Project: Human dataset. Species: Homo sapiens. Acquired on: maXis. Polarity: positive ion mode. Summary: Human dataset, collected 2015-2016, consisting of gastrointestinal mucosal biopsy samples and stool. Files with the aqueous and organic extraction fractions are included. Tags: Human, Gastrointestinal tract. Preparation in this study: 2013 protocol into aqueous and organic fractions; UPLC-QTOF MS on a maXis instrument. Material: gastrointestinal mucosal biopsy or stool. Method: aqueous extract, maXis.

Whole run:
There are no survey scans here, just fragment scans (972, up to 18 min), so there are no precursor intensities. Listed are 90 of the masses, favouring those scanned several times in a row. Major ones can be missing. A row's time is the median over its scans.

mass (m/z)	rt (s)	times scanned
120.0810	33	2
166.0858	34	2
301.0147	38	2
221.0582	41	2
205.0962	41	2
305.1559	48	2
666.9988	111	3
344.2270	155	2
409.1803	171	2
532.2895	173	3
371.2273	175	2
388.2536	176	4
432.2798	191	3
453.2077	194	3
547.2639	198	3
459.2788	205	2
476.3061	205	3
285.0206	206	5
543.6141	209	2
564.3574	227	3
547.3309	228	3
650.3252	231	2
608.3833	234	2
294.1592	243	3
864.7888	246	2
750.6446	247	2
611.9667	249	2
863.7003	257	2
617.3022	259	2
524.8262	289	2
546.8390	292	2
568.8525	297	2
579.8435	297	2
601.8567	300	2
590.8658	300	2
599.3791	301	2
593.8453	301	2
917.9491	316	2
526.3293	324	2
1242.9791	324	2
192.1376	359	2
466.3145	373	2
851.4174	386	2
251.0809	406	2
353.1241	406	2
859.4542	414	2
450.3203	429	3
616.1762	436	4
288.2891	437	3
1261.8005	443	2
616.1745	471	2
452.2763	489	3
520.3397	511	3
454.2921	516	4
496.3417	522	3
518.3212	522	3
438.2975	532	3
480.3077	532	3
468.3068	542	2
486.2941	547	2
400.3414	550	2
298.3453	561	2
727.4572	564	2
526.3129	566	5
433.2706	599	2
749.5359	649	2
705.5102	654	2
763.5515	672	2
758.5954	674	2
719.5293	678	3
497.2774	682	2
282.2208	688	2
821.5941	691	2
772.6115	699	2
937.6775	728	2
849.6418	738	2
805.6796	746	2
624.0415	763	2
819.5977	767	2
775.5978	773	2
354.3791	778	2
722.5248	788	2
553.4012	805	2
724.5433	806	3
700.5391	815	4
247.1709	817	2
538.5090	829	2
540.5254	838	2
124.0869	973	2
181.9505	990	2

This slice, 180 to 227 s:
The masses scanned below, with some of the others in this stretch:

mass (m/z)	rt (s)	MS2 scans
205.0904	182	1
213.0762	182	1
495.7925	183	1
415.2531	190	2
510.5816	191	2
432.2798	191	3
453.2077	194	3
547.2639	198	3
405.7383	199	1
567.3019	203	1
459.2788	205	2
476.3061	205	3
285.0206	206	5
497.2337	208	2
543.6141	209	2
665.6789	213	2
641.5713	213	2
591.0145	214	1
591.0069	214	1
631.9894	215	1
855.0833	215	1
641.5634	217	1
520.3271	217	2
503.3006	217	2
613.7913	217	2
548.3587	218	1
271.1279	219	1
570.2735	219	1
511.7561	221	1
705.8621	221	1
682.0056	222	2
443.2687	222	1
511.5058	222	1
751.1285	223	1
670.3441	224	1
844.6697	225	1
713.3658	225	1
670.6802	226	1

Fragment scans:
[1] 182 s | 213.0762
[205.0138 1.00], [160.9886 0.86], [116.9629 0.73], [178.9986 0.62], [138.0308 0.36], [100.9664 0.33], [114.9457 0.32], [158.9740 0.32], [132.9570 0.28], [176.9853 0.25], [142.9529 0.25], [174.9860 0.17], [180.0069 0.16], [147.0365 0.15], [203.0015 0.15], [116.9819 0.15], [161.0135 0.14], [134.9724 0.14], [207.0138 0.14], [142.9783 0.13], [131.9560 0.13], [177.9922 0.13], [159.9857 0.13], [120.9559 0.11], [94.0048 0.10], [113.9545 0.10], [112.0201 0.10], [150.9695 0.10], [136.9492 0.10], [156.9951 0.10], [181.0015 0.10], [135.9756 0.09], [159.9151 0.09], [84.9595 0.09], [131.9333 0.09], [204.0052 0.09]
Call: Probably not a sample metabolite as such: calcium adduct ion, CaC7H18O3Na+. A better scan would help confirm this. Estimated probability 0.76.

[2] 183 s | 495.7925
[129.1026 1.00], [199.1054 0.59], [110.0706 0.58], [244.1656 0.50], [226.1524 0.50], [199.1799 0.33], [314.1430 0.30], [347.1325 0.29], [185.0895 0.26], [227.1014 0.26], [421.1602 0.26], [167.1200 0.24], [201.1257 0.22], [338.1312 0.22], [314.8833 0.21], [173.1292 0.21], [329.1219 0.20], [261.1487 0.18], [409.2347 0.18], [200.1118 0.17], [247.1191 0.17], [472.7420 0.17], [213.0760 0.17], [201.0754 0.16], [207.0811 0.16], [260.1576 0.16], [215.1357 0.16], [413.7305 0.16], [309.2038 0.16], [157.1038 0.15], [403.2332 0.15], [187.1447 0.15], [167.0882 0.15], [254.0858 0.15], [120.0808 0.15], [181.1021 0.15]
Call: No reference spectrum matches. Formula: undetermined. Small ions: 129.1026 C6H13N2O+, 120.0808 C8H10N+.

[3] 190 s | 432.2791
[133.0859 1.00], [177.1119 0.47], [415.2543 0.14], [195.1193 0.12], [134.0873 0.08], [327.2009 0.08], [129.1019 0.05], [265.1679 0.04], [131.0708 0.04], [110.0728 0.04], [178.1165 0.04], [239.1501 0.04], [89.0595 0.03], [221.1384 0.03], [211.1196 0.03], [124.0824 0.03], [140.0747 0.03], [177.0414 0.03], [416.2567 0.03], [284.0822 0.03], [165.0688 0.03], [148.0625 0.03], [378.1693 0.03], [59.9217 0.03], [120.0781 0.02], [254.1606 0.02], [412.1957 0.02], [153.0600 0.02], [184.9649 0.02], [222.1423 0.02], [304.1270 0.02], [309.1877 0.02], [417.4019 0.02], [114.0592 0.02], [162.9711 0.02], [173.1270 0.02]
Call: [M+NH4]+ of C18H38O10, probably Nonaethylene glycol, OCCOCCOCCOCCOCCOCCOCCOCCOCCO. Estimated probability 0.74. Class: Organooxygen compounds.
Chance of each structure for C18H38O10 [M+NH4]+: Nonaethylene glycol, OCCOCCOCCOCCOCCOCCOCCOCCOCCO, p=74%; not listed, p=26%

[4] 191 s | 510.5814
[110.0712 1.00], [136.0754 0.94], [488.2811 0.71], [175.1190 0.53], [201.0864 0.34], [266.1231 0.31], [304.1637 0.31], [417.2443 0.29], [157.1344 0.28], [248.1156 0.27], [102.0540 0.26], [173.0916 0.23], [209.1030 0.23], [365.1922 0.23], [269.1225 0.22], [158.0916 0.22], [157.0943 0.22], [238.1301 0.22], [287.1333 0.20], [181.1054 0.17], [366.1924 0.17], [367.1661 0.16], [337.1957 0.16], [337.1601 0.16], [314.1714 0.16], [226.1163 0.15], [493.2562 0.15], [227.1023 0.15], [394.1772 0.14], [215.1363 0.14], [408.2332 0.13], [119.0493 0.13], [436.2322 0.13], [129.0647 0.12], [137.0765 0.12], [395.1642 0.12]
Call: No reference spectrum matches. Formula: undetermined. Small ions: 157.1344 C8H17N2O+, 102.0540 C4H8NO2+.

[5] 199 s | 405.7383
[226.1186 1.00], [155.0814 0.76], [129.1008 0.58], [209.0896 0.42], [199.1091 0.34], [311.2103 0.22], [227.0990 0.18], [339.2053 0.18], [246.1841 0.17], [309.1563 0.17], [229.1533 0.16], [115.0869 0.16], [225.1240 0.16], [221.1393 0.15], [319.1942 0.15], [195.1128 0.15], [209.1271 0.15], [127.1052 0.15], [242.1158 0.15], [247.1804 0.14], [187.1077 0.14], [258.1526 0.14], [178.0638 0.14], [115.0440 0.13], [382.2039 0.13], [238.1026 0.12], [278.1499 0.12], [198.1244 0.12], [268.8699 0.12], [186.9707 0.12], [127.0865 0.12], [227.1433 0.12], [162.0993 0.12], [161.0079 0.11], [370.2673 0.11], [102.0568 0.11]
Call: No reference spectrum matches. Formula: undetermined. Small ions: 115.0869 C5H11N2O+.

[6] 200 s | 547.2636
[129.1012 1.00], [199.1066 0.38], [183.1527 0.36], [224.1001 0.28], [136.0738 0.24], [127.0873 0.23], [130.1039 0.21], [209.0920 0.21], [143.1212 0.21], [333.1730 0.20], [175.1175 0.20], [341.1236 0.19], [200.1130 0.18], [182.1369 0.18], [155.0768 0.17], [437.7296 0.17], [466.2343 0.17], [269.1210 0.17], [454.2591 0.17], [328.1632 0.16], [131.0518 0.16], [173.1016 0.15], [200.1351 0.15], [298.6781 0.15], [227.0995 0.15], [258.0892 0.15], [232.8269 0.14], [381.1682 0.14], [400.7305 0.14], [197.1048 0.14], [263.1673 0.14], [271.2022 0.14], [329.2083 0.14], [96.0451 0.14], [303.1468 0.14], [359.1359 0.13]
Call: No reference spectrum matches. Formula: undetermined. Small ions: 173.1016 C6H13N4O2+, 127.0873 C6H11N2O+, 96.0451 C5H6NO+.

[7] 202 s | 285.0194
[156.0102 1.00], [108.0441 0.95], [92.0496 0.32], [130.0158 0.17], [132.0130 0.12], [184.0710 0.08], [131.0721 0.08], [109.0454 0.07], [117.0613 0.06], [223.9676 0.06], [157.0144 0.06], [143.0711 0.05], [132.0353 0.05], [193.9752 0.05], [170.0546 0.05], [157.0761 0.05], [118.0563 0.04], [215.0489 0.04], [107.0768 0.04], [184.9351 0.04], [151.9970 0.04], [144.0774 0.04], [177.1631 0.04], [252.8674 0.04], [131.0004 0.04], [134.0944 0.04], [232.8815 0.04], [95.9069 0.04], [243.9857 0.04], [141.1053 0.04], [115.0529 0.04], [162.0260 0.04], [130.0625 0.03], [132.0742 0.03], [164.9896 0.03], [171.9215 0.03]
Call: Tentatively Sulfachloropyridazine, Nc1ccc(S(=O)(=O)Nc2ccc(Cl)nn2)cc1 (C10H9ClN4O2S, [M+H]+). Estimated probability 0.62.
Chance of each structure for C10H9ClN4O2S [M+H]+: Sulfachloropyridazine, Nc1ccc(S(=O)(=O)Nc2ccc(Cl)nn2)cc1, p=62%; Sulfaclozine, Nc1ccc(S(=O)(=O)Nc2cncc(Cl)n2)cc1, p=5%; not listed, p=33%

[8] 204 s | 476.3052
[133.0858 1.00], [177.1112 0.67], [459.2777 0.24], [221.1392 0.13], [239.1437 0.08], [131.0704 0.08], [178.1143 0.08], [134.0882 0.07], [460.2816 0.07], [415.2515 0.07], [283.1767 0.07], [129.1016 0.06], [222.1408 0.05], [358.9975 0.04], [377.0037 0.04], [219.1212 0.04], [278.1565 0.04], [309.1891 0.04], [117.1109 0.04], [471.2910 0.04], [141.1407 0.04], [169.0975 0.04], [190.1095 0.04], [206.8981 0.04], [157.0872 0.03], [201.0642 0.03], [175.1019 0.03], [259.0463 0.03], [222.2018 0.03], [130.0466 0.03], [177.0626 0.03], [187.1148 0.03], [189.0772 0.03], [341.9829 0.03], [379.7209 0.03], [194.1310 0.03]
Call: Assigned ions: 177.1112 C8H17O4+, 133.0858 C6H13O3+. [M+NH4]+ of C20H42O11, probably decaethylene glycol, OCCOCCOCCOCCOCCOCCOCCOCCOCCOCCO. Estimated probability 0.72. Class: Organooxygen compounds.
Chance of each structure for C20H42O11 [M+NH4]+: decaethylene glycol, OCCOCCOCCOCCOCCOCCOCCOCCOCCOCCO, p=72%; not listed, p=28%

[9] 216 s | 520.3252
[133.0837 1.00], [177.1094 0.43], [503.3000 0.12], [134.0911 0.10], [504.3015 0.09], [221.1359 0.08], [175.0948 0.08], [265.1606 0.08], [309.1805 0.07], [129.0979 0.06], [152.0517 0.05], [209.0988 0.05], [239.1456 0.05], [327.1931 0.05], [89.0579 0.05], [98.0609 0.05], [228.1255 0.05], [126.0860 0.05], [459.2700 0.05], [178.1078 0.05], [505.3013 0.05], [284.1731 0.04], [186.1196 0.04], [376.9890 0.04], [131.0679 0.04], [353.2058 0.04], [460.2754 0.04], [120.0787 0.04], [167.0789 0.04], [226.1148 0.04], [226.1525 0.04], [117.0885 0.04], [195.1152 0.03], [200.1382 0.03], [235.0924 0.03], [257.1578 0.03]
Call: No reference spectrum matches. Formula: undetermined. Neutral losses: NH3 to 503.3000.

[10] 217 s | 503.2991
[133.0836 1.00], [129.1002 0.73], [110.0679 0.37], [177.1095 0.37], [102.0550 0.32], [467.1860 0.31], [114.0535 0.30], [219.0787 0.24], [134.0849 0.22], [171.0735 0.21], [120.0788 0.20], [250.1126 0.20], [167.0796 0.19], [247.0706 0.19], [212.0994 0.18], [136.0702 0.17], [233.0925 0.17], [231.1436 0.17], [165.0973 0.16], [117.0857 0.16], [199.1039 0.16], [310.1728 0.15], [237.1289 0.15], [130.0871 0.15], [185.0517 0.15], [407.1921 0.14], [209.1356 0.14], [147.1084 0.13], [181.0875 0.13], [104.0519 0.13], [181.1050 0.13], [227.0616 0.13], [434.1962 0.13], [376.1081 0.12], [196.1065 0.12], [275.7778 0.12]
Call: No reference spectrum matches. Formula: undetermined. Small ions: 130.0871 C6H12NO2+, 102.0550 C4H8NO2+.

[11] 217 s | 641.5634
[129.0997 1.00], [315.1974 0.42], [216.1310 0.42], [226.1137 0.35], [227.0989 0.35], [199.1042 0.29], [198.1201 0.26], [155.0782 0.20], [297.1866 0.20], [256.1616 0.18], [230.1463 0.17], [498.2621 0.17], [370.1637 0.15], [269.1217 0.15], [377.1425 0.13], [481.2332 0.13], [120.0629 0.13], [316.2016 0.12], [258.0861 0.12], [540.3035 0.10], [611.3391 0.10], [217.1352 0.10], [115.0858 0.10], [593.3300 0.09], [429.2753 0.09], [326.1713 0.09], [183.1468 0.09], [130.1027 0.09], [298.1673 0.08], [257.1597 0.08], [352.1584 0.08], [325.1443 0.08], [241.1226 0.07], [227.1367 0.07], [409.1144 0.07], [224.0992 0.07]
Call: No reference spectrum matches. Formula: undetermined. Small ions: 115.0858 C5H11N2O+.

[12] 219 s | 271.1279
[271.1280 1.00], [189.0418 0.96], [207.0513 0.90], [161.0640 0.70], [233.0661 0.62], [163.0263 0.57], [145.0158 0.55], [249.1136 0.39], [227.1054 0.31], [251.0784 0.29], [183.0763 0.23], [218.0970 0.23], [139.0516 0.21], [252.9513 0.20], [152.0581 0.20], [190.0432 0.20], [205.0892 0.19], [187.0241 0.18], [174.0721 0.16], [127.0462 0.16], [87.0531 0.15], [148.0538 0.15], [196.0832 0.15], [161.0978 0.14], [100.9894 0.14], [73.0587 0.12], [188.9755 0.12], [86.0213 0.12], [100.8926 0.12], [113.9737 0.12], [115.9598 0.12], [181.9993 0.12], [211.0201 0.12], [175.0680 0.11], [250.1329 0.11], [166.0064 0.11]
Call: Probably not a sample metabolite as such: calcium adduct ion, CaC9H24N2O3Na+. Estimated probability 0.55.

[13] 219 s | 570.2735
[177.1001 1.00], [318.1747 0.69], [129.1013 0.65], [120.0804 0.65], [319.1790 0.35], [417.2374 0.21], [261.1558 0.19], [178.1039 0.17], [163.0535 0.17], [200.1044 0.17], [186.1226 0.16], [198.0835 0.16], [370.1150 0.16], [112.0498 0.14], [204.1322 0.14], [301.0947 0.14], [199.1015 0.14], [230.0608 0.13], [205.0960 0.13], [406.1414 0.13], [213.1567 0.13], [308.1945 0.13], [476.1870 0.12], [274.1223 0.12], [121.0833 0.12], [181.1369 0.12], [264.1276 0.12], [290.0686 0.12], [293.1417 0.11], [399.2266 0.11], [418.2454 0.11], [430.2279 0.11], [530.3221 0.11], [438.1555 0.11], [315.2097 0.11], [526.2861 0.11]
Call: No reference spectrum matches. Formula: undetermined. Neutral losses: CO2 to 526.2861. Small ions: 120.0804 C8H10N+.

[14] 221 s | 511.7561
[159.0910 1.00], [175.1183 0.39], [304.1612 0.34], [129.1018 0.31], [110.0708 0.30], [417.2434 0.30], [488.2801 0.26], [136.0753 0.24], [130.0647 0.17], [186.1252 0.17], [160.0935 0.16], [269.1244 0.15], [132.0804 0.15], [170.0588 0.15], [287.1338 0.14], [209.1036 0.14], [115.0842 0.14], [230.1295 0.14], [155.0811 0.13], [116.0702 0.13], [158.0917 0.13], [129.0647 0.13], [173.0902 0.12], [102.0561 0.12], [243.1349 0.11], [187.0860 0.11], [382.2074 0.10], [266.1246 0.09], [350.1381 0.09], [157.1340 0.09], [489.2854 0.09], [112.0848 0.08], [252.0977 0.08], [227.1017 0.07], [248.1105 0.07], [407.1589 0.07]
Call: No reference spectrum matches. Formula: undetermined. Small ions: 157.1340 C8H17N2O+, 132.0804 C9H10N+, 130.0647 C9H8N+, 116.0702 C5H10NO2+.

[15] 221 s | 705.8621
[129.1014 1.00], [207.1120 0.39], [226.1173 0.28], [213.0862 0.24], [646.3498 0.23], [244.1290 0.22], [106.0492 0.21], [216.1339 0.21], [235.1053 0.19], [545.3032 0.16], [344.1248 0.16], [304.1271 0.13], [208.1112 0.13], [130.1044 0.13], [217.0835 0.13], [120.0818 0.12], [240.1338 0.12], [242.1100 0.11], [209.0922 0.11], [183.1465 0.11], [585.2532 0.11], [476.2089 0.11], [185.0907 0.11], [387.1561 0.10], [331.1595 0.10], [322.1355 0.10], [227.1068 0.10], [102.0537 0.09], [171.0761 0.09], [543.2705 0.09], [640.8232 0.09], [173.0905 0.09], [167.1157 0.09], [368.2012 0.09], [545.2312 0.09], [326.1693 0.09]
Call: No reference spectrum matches. Formula: undetermined. Small ions: 106.0492 C3H8NO3+, 102.0537 C4H8NO2+.

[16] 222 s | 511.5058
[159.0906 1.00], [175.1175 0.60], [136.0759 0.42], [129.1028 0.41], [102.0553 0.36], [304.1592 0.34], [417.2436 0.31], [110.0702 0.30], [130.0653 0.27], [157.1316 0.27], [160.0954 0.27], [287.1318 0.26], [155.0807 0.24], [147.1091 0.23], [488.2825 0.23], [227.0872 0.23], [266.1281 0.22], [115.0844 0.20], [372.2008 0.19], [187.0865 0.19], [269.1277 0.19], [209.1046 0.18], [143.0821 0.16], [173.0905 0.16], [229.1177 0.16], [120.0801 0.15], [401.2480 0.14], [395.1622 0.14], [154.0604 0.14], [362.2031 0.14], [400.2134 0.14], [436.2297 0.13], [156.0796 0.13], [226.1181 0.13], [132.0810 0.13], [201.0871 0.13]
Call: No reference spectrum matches. Formula: undetermined. Small ions: 132.0810 C9H10N+, 130.0653 C9H8N+, 129.1028 C6H13N2O+, 120.0801 C8H10N+, 102.0553 C4H8NO2+.

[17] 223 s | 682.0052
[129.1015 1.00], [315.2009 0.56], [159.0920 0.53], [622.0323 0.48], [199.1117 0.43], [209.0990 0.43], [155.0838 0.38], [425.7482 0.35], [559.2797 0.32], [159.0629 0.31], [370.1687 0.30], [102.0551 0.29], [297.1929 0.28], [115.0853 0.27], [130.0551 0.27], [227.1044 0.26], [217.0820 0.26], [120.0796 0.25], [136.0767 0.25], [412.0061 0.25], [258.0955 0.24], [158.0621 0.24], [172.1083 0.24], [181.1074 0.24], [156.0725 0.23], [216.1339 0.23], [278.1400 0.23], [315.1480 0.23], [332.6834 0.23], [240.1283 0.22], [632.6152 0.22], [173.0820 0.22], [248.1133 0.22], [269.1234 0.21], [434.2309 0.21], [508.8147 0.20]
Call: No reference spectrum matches. Formula: undetermined. Small ions: 115.0853 C5H11N2O+, 102.0551 C4H8NO2+.

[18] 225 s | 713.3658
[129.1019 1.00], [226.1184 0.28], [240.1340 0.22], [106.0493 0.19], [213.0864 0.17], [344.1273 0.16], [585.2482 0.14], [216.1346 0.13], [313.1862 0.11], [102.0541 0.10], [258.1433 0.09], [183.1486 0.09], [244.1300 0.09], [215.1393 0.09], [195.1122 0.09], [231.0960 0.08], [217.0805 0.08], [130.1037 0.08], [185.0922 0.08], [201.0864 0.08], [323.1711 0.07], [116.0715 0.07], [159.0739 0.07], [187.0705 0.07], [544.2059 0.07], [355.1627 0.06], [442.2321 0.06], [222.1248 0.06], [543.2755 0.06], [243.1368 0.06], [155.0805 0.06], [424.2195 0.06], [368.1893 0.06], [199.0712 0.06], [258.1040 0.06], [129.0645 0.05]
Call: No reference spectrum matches. Formula: undetermined. Small ions: 116.0715 C5H10NO2+, 106.0493 C3H8NO3+, 102.0541 C4H8NO2+.

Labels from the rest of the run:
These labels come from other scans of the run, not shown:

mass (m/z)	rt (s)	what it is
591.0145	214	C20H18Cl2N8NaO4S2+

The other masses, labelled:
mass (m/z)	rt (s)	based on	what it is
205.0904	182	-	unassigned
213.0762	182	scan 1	probably a calcium adduct ion
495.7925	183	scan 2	unassigned
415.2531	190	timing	probably [M+H]+ of the molecule that gives 432.2798 (likely Nonaethylene glycol), usually a lab contaminant
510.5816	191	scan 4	unassigned
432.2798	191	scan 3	likely Nonaethylene glycol, C18H38O10 [M+NH4]+, usually a lab contaminant
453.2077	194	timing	probably [M+K]+ of the molecule that gives 432.2798 (likely Nonaethylene glycol), usually a lab contaminant
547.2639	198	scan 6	unassigned
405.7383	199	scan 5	unassigned
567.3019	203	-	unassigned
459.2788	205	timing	probably [M+H]+ of the molecule that gives 476.3061 (likely decaethylene glycol), usually a lab contaminant
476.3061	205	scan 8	likely decaethylene glycol, C20H42O11 [M+NH4]+, usually a lab contaminant
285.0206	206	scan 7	tentatively Sulfachloropyridazine, C10H9ClN4O2S [M+H]+, often an added standard
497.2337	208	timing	probably [M+K]+ of the molecule that gives 476.3061 (likely decaethylene glycol), usually a lab contaminant
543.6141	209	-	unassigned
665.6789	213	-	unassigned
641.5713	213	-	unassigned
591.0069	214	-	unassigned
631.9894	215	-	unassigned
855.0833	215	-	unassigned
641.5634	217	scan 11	unassigned
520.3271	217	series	likely a PEG-type polymer or detergent, in a series 44.026 Da apart in neutral mass
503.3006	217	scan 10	unassigned
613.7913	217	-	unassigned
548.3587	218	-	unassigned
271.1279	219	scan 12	probably a calcium adduct ion
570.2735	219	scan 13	unassigned
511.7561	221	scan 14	unassigned
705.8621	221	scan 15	unassigned
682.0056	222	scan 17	unassigned
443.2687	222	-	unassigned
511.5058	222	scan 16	unassigned
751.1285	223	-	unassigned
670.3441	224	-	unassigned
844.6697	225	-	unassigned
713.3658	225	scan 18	unassigned
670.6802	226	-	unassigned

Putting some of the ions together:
- At 191 s, 3 masses probably come from one molecule, likely Nonaethylene glycol (C18H38O10), usually a lab contaminant: 432.2798 [M+NH4]+, 415.2531 [M+H]+ and 453.2077 [M+K]+.
- At 205 s, 3 masses probably come from one molecule, likely decaethylene glycol (C20H42O11), usually a lab contaminant: 476.3061 [M+NH4]+, 459.2788 [M+H]+ and 497.2337 [M+K]+.